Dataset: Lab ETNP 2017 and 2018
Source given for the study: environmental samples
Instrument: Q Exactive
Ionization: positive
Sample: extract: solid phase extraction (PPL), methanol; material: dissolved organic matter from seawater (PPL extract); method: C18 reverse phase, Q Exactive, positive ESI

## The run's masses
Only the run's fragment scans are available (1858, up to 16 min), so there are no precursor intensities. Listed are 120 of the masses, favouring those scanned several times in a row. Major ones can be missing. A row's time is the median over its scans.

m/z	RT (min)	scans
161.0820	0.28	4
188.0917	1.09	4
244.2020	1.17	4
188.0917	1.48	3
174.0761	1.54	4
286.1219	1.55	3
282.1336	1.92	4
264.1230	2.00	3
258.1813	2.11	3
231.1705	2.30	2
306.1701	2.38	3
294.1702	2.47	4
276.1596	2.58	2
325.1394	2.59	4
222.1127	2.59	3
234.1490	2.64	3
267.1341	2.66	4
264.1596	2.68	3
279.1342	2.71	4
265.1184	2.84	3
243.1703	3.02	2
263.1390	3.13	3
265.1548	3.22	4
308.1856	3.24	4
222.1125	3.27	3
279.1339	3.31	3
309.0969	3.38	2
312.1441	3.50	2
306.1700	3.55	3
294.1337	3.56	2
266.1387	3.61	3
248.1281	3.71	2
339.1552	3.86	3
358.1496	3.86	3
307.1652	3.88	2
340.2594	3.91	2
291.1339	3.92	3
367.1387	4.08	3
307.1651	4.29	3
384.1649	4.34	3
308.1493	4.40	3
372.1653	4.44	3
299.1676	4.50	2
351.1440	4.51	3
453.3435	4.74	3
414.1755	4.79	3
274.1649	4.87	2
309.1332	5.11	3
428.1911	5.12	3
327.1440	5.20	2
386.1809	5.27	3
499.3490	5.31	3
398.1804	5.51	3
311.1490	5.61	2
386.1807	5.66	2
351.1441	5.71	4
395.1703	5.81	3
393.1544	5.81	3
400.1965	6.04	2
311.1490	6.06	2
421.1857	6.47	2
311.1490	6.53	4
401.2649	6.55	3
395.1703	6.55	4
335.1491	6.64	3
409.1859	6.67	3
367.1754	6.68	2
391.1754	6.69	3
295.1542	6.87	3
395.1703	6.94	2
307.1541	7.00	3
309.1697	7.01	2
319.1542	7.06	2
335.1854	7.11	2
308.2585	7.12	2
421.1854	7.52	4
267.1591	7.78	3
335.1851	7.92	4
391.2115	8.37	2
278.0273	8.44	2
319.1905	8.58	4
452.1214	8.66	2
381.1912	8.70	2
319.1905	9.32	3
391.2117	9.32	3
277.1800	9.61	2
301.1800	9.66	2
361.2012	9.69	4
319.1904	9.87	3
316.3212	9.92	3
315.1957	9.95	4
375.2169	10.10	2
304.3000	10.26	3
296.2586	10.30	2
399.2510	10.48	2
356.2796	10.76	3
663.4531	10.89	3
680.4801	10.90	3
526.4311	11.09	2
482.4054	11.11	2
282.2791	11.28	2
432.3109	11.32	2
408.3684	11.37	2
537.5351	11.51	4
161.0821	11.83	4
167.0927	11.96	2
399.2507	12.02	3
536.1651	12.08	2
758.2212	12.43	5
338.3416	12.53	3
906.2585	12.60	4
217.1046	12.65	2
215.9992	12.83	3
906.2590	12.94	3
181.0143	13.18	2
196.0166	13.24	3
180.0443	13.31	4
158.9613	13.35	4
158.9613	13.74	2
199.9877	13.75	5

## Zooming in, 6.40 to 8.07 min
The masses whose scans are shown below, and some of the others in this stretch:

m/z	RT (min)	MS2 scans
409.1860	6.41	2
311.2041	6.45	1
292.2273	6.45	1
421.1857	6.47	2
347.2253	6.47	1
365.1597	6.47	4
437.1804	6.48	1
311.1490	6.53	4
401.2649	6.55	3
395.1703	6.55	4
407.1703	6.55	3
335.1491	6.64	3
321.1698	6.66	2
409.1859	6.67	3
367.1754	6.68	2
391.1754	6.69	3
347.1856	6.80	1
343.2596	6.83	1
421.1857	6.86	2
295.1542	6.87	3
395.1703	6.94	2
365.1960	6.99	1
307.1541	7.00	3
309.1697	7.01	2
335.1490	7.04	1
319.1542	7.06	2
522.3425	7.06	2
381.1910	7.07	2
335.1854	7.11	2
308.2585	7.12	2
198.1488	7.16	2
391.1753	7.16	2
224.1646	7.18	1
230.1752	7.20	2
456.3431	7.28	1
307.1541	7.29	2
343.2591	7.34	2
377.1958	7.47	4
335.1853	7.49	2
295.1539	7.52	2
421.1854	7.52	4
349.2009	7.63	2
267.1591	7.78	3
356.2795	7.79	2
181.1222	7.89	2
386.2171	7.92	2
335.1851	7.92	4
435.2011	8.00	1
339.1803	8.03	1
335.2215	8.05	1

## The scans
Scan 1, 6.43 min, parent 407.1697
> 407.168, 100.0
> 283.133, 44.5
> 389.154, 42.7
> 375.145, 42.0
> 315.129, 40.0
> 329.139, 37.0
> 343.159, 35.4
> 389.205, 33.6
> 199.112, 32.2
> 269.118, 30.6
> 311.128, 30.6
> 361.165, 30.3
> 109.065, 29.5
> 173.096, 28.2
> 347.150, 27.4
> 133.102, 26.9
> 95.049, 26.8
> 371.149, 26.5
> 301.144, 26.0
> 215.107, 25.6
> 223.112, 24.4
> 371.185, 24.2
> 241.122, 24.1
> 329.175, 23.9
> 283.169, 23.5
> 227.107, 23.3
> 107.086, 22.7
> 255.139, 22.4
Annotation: Likely formula C21H26O8 ([M+H]+, ion C21H27O8+). Estimated probability 0.83.
Possible structures for C21H26O8 [M+H]+ (probability):
C=C1C(O)C2(O)OCC34C(CC5C(C)=CC(=O)C(O)C5(C)C23)OC(=O)C(OC)C14, p=0.06
Ailantinol A, COC(=O)C(C)C1CC(=O)OC2CC3C(C)=CC(=O)C(O)C3(C)C3C(=O)OCC213, p=0.05
not listed, p=0.89
Peak assignments:
95.049 C6H7O+
107.086 C8H11+
109.065 C7H9O+
133.102 C10H13+
173.096 C12H13O+
199.112 C14H15O+
215.107 C14H15O2+
223.112 C16H15O+
227.107 C15H15O2+
241.122 C16H17O2+
255.139 C17H19O2+
269.118 C17H17O3+
283.133 C18H19O3+
283.169 C19H23O2+
301.144 C18H21O4+
311.128 C19H19O4+
329.139 C19H21O5+ loss of C2H6O3
329.175 C20H25O4+ loss of CH2O4
347.150 C19H23O6+ loss of C2H4O2
361.165 C20H25O6+ loss of CH2O2
371.149 C21H23O6+ loss of 2 H2O
375.145 C20H23O7+ loss of CH4O
407.168 C21H27O8+ precursor

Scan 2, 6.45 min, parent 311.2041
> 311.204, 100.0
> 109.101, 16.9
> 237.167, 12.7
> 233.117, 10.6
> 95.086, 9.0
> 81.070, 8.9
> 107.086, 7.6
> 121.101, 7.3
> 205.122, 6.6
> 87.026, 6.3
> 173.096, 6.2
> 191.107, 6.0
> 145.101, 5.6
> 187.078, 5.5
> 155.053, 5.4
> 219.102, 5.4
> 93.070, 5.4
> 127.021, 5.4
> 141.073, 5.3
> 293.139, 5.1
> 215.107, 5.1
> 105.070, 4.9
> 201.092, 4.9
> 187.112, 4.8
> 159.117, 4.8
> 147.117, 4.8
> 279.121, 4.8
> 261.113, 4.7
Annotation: Fragments with one fitting formula: 147.117 C11H15+, 121.101 C9H13+, 109.101 C8H13+, 107.086 C8H11+, 105.070 C8H9+, 95.086 C7H11+, 93.070 C7H9+, 81.070 C6H9+.

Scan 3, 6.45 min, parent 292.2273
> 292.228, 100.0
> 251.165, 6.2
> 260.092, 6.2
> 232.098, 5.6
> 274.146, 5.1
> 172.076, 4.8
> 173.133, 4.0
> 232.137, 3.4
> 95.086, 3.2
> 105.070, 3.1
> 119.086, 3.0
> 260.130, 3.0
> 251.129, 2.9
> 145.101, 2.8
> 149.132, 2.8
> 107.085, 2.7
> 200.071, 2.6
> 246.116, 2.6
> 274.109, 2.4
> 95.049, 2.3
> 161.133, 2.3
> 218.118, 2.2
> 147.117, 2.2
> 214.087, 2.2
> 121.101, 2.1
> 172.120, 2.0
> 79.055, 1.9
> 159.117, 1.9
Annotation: Tentative composition C18H30NO2+.

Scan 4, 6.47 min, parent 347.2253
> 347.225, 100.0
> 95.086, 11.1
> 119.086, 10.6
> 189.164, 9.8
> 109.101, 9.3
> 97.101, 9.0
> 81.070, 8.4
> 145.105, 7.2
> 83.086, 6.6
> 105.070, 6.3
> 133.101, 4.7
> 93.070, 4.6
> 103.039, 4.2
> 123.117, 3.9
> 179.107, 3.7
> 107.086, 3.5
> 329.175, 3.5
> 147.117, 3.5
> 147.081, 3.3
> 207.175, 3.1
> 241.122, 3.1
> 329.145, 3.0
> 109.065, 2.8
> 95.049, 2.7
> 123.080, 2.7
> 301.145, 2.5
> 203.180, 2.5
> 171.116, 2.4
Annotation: Fragments with one fitting formula: 171.116 C13H15+, 147.117 C11H15+, 133.101 C10H13+, 123.117 C9H15+, 123.080 C8H11O+, 119.086 C9H11+, 109.101 C8H13+, 109.065 C7H9O+, 107.086 C8H11+, 105.070 C8H9+, 103.039 C4H7O3+, 97.101 C7H13+, 95.086 C7H11+, 95.049 C6H7O+, 93.070 C7H9+, 83.086 C6H11+, 81.070 C6H9+. Candidate ion formulas, none certain: C18H35O4S+ 0.47.

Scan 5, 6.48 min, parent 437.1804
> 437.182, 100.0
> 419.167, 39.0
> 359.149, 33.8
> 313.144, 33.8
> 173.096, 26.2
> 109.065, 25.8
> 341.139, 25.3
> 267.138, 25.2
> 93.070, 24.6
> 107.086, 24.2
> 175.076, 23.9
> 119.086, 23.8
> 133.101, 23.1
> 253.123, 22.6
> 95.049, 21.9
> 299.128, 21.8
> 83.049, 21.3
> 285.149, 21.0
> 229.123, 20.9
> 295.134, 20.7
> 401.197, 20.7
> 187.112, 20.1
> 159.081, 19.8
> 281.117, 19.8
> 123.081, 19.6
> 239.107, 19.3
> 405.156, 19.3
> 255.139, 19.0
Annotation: Tentative composition C22H29O9+. Estimated probability 0.80.
Possible structures for C22H28O9 [M+H]+ (probability):
holocanthone, CC(=O)OC1C(=O)OC2CC3C(C)=CC(=O)C(O)C3(C)C3C4(O)OCC23C1C(C)C4O, p=0.37
not listed, p=0.63
Peak assignments:
83.049 C5H7O+
93.070 C7H9+
95.049 C6H7O+
107.086 C8H11+
109.065 C7H9O+
119.086 C9H11+
123.081 C8H11O+
133.101 C10H13+
159.081 C11H11O+
173.096 C12H13O+
175.076 C11H11O2+
187.112 C13H15O+
229.123 C15H17O2+
239.107 C16H15O2+
253.123 C17H17O2+
255.139 C17H19O2+
267.138 C18H19O2+
285.149 C18H21O3+
295.134 C19H19O3+
299.128 C18H19O4+
313.144 C19H21O4+
341.139 C20H21O5+
359.149 C20H23O6+ loss of C2H6O3
437.182 C22H29O9+ precursor

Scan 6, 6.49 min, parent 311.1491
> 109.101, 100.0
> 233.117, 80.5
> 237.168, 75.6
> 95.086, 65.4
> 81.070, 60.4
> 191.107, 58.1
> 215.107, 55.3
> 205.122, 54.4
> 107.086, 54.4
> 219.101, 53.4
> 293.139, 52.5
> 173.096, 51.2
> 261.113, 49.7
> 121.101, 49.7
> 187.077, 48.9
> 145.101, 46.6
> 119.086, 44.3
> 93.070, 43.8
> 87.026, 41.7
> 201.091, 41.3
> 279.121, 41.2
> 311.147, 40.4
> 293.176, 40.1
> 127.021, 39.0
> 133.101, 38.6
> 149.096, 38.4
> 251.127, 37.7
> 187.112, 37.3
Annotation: Composition C16H23O6+; not identified further. Estimated probability 0.99.
Peak assignments:
81.070 C6H9+
93.070 C7H9+
95.086 C7H11+
107.086 C8H11+
109.101 C8H13+
119.086 C9H11+
121.101 C9H13+
133.101 C10H13+
145.101 C11H13+
149.096 C10H13O+
173.096 C12H13O+
187.112 C13H15O+
191.107 C12H15O2+
201.091 C13H13O2+
205.122 C13H17O2+
215.107 C14H15O2+
219.101 C13H15O3+ loss of C3H8O3
233.117 C14H17O3+ loss of C2H6O3
251.127 C14H19O4+ loss of C2H4O2
261.113 C15H17O4+
293.139 C16H21O5+ loss of H2O
311.147 C16H23O6+ precursor

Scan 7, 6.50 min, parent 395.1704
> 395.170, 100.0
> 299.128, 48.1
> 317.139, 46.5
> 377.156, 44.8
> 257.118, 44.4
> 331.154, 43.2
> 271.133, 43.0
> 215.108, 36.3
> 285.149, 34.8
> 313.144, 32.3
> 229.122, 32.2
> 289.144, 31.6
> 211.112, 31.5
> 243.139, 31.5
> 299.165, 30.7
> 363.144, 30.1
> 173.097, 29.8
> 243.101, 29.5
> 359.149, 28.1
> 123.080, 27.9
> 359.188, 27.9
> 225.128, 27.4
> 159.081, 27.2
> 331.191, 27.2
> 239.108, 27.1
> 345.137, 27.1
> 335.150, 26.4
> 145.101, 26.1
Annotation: Likely formula C20H26O8 ([M+H]+, ion C20H27O8+). Estimated probability 0.92.
Peak assignments:
123.080 C8H11O+
145.101 C11H13+
159.081 C11H11O+
173.097 C12H13O+
211.112 C15H15O+
225.128 C16H17O+
229.122 C15H17O2+
243.101 C15H15O3+
243.139 C16H19O2+
257.118 C16H17O3+
271.133 C17H19O3+
285.149 C18H21O3+
289.144 C17H21O4+
299.128 C18H19O4+
299.165 C19H23O3+ loss of CH4O5
313.144 C19H21O4+
317.139 C18H21O5+ loss of C2H6O3
331.154 C19H23O5+ loss of CH2O2 + H2O
335.150 C18H23O6+ loss of C2H4O2
359.149 C20H23O6+ loss of 2 H2O
363.144 C19H23O7+ loss of CH4O
395.170 C20H27O8+ precursor

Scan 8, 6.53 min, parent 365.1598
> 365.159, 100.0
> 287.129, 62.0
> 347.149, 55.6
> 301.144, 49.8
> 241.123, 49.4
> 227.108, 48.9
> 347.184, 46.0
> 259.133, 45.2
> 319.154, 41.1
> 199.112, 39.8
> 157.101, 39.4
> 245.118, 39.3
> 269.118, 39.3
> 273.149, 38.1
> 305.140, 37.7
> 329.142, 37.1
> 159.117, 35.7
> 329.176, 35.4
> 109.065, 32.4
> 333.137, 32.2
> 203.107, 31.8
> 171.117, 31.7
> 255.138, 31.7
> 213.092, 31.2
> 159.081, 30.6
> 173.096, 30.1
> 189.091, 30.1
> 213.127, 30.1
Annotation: Composition C19H25O7+; not identified further. Estimated probability 1.00.
Peak assignments:
109.065 C7H9O+
157.101 C12H13+
159.081 C11H11O+
159.117 C12H15+
171.117 C13H15+
173.096 C12H13O+
189.091 C12H13O2+
199.112 C14H15O+
203.107 C13H15O2+
213.092 C14H13O2+
213.127 C15H17O+
227.108 C15H15O2+
241.123 C16H17O2+
245.118 C15H17O3+
255.138 C17H19O2+
259.133 C16H19O3+
269.118 C17H17O3+
273.149 C17H21O3+ loss of C2H4O4
287.129 C17H19O4+ loss of C2H6O3
301.144 C18H21O4+ loss of CH2O2 + H2O
319.154 C18H23O5+ loss of CH2O2
347.149 C19H23O6+ loss of H2O
365.159 C19H25O7+ precursor

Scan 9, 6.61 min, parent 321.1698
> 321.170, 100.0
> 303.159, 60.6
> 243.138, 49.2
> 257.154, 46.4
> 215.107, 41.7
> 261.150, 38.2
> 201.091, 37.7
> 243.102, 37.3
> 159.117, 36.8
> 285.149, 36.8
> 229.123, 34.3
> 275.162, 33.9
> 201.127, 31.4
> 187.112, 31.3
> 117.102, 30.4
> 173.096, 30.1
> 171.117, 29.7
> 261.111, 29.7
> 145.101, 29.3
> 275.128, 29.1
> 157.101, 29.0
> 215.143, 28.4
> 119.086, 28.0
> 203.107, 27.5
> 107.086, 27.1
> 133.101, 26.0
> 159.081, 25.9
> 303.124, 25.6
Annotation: Likely formula C18H24O5 ([M+H]+, ion C18H25O5+). Estimated probability 0.87.
Peak assignments:
107.086 C8H11+
119.086 C9H11+
133.101 C10H13+
145.101 C11H13+
157.101 C12H13+
159.081 C11H11O+
159.117 C12H15+
171.117 C13H15+
173.096 C12H13O+
187.112 C13H15O+
201.091 C13H13O2+
201.127 C14H17O+
203.107 C13H15O2+
215.107 C14H15O2+
215.143 C15H19O+
229.123 C15H17O2+ loss of C3H8O3
243.102 C15H15O3+
243.138 C16H19O2+ loss of C2H6O3
257.154 C17H21O2+ loss of CH2O2 + H2O
261.150 C16H21O3+ loss of C2H4O2
275.128 C16H19O4+ loss of C2H6O
285.149 C18H21O3+ loss of 2 H2O
303.159 C18H23O4+ loss of H2O
321.170 C18H25O5+ precursor

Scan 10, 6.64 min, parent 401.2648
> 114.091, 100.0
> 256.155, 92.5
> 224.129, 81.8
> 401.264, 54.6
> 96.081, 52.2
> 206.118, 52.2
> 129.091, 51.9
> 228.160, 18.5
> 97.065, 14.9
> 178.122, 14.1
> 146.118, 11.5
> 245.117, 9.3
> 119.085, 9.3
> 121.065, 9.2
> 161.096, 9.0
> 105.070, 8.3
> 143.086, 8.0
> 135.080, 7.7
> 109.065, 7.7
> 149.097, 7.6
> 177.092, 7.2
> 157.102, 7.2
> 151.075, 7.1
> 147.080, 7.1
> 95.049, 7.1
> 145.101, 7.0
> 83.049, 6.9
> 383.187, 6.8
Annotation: [M+H]+ of C20H36N2O6; best candidate, uncertain: COC(=O)CCCCCNC(=O)CCCCC(=O)NCCCCCC(=O)OC. Estimated probability 0.60. Class: Fatty Acyls.
Possible structures for C20H36N2O6 [M+H]+ (probability):
COC(=O)CCCCCNC(=O)CCCCC(=O)NCCCCCC(=O)OC, p=0.60
not listed, p=0.40
Peak assignments:
83.049 C5H7O+
95.049 C6H7O+
96.081 C6H10N+
97.065 C6H9O+
105.070 C8H9+
109.065 C7H9O+
114.091 C6H12NO+
119.085 C9H11+
121.065 C8H9O+
129.091 C7H13O2+
135.080 C9H11O+
143.086 C11H11+
145.101 C11H13+
146.118 C7H16NO2+
147.080 C10H11O+
149.097 C10H13O+
151.075 C9H11O2+
157.102 C12H13+
161.096 C11H13O+
177.092 C11H13O2+
178.122 C11H16NO+
206.118 C12H16NO2+
224.129 C12H18NO3+
228.160 C12H22NO3+
256.155 C13H22NO4+
401.264 C20H37N2O6+ precursor

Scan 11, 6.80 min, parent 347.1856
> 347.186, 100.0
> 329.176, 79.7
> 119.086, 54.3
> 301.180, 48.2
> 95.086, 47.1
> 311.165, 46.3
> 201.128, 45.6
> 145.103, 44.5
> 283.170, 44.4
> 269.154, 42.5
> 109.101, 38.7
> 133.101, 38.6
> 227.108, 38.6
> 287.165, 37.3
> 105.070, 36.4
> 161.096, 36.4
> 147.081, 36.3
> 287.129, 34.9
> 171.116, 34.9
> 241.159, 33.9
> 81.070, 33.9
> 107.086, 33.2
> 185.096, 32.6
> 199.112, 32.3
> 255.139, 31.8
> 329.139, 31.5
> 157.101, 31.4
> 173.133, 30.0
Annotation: Composition C20H27O5+; not identified further. Estimated probability 0.99.
Peak assignments:
81.070 C6H9+
95.086 C7H11+
105.070 C8H9+
107.086 C8H11+
109.101 C8H13+
119.086 C9H11+
133.101 C10H13+
147.081 C10H11O+
157.101 C12H13+
161.096 C11H13O+
171.116 C13H15+
173.133 C13H17+
185.096 C13H13O+
199.112 C14H15O+
201.128 C14H17O+
241.159 C17H21O+
255.139 C17H19O2+ loss of C3H8O3
269.154 C18H21O2+ loss of C2H6O3
283.170 C19H23O2+ loss of CH2O2 + H2O
287.129 C17H19O4+ loss of C3H8O
287.165 C18H23O3+ loss of C2H4O2
301.180 C19H25O3+ loss of CH2O2
311.165 C20H23O3+ loss of 2 H2O
329.176 C20H25O4+ loss of H2O
347.186 C20H27O5+ precursor

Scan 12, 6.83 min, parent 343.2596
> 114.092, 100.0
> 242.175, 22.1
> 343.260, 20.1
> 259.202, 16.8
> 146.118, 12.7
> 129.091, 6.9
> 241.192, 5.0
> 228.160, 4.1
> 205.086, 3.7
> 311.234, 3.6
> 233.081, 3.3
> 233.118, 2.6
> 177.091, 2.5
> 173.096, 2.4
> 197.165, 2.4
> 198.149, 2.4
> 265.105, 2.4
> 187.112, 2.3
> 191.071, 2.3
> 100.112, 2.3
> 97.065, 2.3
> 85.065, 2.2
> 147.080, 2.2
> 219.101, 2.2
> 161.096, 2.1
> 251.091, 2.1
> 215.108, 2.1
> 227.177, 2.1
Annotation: Likely formula C18H34N2O4 ([M+H]+, ion C18H35N2O4+). Estimated probability 0.90.
Peak assignments:
114.092 C6H12NO+
129.091 C7H13O2+
146.118 C7H16NO2+
228.160 C12H22NO3+
241.192 C13H25N2O2+
242.175 C13H24NO3+
259.202 C13H27N2O3+ loss of C5H8O
343.260 C18H35N2O4+ precursor

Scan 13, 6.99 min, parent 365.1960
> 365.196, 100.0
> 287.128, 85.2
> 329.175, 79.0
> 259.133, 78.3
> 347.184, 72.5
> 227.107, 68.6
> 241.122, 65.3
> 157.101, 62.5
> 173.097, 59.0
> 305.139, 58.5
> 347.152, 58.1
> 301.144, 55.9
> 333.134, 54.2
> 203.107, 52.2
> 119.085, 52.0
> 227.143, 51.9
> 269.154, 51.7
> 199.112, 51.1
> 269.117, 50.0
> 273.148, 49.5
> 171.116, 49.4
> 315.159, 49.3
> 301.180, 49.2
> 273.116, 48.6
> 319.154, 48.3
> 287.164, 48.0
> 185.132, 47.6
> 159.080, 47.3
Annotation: Likely formula C20H28O6 ([M+H]+, ion C20H29O6+). Estimated probability 0.83.
Peak assignments:
119.085 C9H11+
157.101 C12H13+
159.080 C11H11O+
171.116 C13H15+
173.097 C12H13O+
185.132 C14H17+
199.112 C14H15O+
203.107 C13H15O2+
227.143 C16H19O+
259.133 C16H19O3+
269.117 C17H17O3+
269.154 C18H21O2+
273.148 C17H21O3+ loss of C3H8O3
287.128 C17H19O4+
287.164 C18H23O3+ loss of C2H6O3
301.144 C18H21O4+
301.180 C19H25O3+ loss of CH2O2 + H2O
305.139 C17H21O5+ loss of C3H8O
315.159 C19H23O4+
319.154 C18H23O5+ loss of C2H6O
329.175 C20H25O4+ loss of 2 H2O
365.196 C20H29O6+ precursor

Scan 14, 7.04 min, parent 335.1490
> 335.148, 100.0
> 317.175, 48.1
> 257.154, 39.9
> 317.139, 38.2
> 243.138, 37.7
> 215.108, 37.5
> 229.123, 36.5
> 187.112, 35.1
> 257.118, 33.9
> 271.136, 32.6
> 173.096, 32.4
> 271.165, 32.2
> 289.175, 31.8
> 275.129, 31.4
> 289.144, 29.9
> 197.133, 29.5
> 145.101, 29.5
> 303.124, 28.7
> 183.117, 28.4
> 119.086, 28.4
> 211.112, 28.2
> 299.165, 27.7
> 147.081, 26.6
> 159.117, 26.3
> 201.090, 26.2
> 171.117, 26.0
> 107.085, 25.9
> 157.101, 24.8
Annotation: Likely formula C18H22O6 ([M+H]+, ion C18H23O6+). Estimated probability 0.72.
Peak assignments:
107.085 C8H11+
119.086 C9H11+
145.101 C11H13+
147.081 C10H11O+
157.101 C12H13+
159.117 C12H15+
171.117 C13H15+
173.096 C12H13O+
183.117 C14H15+
187.112 C13H15O+
197.133 C15H17+
201.090 C13H13O2+
211.112 C15H15O+
215.108 C14H15O2+
229.123 C15H17O2+
243.138 C16H19O2+ loss of C2H4O4
257.118 C16H17O3+ loss of C2H6O3
257.154 C17H21O2+ loss of CH2O4
275.129 C16H19O4+ loss of C2H4O2
289.144 C17H21O4+ loss of CH2O2
303.124 C17H19O5+ loss of CH4O
317.139 C18H21O5+ loss of H2O
335.148 C18H23O6+ precursor

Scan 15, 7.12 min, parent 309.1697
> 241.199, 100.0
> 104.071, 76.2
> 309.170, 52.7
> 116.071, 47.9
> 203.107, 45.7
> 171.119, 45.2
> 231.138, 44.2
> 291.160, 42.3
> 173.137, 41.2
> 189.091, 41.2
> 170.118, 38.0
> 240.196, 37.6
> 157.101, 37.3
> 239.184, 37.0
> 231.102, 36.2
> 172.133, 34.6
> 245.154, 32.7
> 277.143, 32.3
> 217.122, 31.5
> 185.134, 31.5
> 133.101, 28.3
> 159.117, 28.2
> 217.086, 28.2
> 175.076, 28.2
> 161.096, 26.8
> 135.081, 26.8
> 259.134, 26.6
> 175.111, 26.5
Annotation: Composition C17H25O5+; not identified further. A better scan would help confirm this. Estimated probability 0.97.
Peak assignments:
133.101 C10H13+
135.081 C9H11O+
157.101 C12H13+
159.117 C12H15+
161.096 C11H13O+
175.076 C11H11O2+
175.111 C12H15O+
189.091 C12H13O2+
203.107 C13H15O2+
217.122 C14H17O2+ loss of C3H8O3
231.102 C14H15O3+
231.138 C15H19O2+ loss of C2H6O3
245.154 C16H21O2+ loss of CH2O2 + H2O
259.134 C16H19O3+
277.143 C16H21O4+ loss of CH4O
291.160 C17H23O4+ loss of H2O
309.170 C17H25O5+ precursor

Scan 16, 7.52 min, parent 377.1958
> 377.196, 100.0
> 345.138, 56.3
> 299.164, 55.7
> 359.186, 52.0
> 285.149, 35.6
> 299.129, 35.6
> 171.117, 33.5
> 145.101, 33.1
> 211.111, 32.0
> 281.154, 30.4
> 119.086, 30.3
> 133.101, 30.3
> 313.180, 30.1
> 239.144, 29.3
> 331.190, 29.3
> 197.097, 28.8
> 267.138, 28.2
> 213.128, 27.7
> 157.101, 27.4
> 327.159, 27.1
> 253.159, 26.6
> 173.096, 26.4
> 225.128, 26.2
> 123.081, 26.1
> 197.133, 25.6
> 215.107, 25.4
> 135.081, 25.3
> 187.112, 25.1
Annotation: Composition C21H29O6+; not identified further. A better scan would help confirm this. Estimated probability 0.97.
Peak assignments:
119.086 C9H11+
123.081 C8H11O+
133.101 C10H13+
135.081 C9H11O+
145.101 C11H13+
157.101 C12H13+
171.117 C13H15+
173.096 C12H13O+
187.112 C13H15O+
197.097 C14H13O+
197.133 C15H17+
211.111 C15H15O+
213.128 C15H17O+
215.107 C14H15O2+
225.128 C16H17O+
239.144 C17H19O+
253.159 C18H21O+
267.138 C18H19O2+
281.154 C19H21O2+
285.149 C18H21O3+ loss of C3H8O3
299.129 C18H19O4+
299.164 C19H23O3+ loss of C2H6O3
313.180 C20H25O3+ loss of CH2O2 + H2O
327.159 C20H23O4+
331.190 C20H27O4+ loss of CH2O2
359.186 C21H27O5+ loss of H2O
377.196 C21H29O6+ precursor

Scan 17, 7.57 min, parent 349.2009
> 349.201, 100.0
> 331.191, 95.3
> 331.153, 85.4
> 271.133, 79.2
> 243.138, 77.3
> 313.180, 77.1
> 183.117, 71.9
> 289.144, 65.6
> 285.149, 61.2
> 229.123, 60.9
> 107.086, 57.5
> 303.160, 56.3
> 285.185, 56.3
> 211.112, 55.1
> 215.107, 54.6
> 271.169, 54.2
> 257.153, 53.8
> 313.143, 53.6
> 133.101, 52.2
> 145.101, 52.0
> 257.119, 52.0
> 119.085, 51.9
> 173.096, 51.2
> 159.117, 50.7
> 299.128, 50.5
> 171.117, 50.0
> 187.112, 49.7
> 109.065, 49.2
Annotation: Likely formula C20H28O5 ([M+H]+, ion C20H29O5+). Estimated probability 0.87.
Peak assignments:
107.086 C8H11+
109.065 C7H9O+
119.085 C9H11+
133.101 C10H13+
145.101 C11H13+
159.117 C12H15+
171.117 C13H15+
173.096 C12H13O+
183.117 C14H15+
187.112 C13H15O+
215.107 C14H15O2+
229.123 C15H17O2+
243.138 C16H19O2+
257.153 C17H21O2+ loss of C3H8O3
271.133 C17H19O3+
271.169 C18H23O2+ loss of C2H6O3
285.149 C18H21O3+
285.185 C19H25O2+ loss of CH2O2 + H2O
289.144 C17H21O4+ loss of C3H8O
303.160 C18H23O4+ loss of C2H6O
313.180 C20H25O3+ loss of 2 H2O
331.191 C20H27O4+ loss of H2O
349.201 C20H29O5+ precursor

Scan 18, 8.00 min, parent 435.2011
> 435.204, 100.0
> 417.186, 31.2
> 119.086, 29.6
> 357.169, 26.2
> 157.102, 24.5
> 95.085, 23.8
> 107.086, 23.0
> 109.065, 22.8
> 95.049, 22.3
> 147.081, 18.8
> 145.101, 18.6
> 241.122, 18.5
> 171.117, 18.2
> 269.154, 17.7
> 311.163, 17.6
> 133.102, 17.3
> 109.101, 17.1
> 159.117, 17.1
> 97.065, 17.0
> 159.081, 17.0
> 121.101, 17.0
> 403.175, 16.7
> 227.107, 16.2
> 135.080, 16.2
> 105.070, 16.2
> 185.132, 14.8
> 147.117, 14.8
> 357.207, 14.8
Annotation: Tentative composition C23H31O8+. Estimated probability 0.63.
Peak assignments:
95.049 C6H7O+
95.085 C7H11+
97.065 C6H9O+
105.070 C8H9+
107.086 C8H11+
109.065 C7H9O+
109.101 C8H13+
119.086 C9H11+
121.101 C9H13+
133.102 C10H13+
135.080 C9H11O+
145.101 C11H13+
147.081 C10H11O+
147.117 C11H15+
157.102 C12H13+
159.081 C11H11O+
159.117 C12H15+
171.117 C13H15+
185.132 C14H17+
227.107 C15H15O2+
241.122 C16H17O2+
269.154 C18H21O2+
311.163 C20H23O3+
357.169 C21H25O5+ loss of C2H6O3
357.207 C22H29O4+ loss of CH2O4
403.175 C22H27O7+ loss of CH4O
435.204 C23H31O8+ precursor

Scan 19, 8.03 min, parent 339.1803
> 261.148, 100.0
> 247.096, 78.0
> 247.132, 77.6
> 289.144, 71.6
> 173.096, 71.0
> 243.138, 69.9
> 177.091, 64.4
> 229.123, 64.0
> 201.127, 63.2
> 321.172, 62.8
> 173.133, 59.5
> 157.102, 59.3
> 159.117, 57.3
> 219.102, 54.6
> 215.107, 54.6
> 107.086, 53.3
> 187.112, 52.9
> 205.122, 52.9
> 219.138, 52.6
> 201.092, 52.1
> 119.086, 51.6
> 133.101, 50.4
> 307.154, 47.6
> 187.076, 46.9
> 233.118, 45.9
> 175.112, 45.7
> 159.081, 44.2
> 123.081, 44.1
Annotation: Likely formula C18H26O6 ([M+H]+, ion C18H27O6+). Estimated probability 0.84.
Peak assignments:
107.086 C8H11+
119.086 C9H11+
123.081 C8H11O+
133.101 C10H13+
157.102 C12H13+
159.081 C11H11O+
159.117 C12H15+
173.096 C12H13O+
173.133 C13H17+
175.112 C12H15O+
177.091 C11H13O2+
187.112 C13H15O+
201.127 C14H17O+
205.122 C13H17O2+
219.102 C13H15O3+
219.138 C14H19O2+
229.123 C15H17O2+
233.118 C14H17O3+
243.138 C16H19O2+
247.132 C15H19O3+ loss of C3H8O3
261.148 C16H21O3+ loss of C2H6O3
289.144 C17H21O4+
307.154 C17H23O5+ loss of CH4O

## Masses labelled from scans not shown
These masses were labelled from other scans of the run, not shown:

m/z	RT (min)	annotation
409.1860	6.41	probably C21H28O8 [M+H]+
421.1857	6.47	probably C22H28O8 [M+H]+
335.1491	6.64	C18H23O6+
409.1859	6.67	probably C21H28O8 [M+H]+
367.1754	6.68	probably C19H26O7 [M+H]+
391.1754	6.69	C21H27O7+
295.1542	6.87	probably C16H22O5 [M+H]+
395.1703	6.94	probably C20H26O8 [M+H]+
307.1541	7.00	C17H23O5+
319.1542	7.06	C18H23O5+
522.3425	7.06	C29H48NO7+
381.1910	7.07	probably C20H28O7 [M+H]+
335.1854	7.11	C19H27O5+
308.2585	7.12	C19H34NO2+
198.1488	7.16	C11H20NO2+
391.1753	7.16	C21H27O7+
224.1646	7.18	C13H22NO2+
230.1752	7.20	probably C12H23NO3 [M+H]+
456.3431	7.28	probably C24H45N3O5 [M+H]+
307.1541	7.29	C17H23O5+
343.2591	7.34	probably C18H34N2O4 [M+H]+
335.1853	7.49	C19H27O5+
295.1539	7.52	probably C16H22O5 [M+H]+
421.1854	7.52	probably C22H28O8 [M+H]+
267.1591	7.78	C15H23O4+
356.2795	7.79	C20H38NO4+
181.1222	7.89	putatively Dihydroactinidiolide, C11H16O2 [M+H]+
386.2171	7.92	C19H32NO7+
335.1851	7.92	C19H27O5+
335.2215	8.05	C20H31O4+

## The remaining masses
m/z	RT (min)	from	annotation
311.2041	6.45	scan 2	unknown
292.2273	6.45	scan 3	tentatively C18H30NO2+
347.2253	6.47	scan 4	unknown
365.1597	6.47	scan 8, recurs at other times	C19H25O7+ (perhaps background, or a peak's tail)
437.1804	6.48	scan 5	tentatively C22H29O9+
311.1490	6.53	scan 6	C16H23O6+
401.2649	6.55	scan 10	tentatively COC(=O)CCCCCNC(=O)CCCCC(=O)NCCCCCC(=O)OC, C20H36N2O6 [M+H]+, usually a lab contaminant
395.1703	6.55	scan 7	probably C20H26O8 [M+H]+
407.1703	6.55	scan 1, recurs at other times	probably C21H26O8 [M+H]+ (perhaps background, or a peak's tail)
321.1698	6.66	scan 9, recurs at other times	probably C18H24O5 [M+H]+ (perhaps background, or a peak's tail)
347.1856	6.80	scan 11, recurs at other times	C20H27O5+ (perhaps background, or a peak's tail)
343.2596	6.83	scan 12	probably C18H34N2O4 [M+H]+
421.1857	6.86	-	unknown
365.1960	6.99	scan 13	probably C20H28O6 [M+H]+
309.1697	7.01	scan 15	probably C17H25O5+
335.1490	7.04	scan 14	probably C18H22O6 [M+H]+
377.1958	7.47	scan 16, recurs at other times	probably C21H29O6+ (perhaps background, or a peak's tail)
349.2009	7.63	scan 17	probably C20H28O5 [M+H]+
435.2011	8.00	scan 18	tentatively C23H31O8+
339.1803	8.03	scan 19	probably C18H26O6 [M+H]+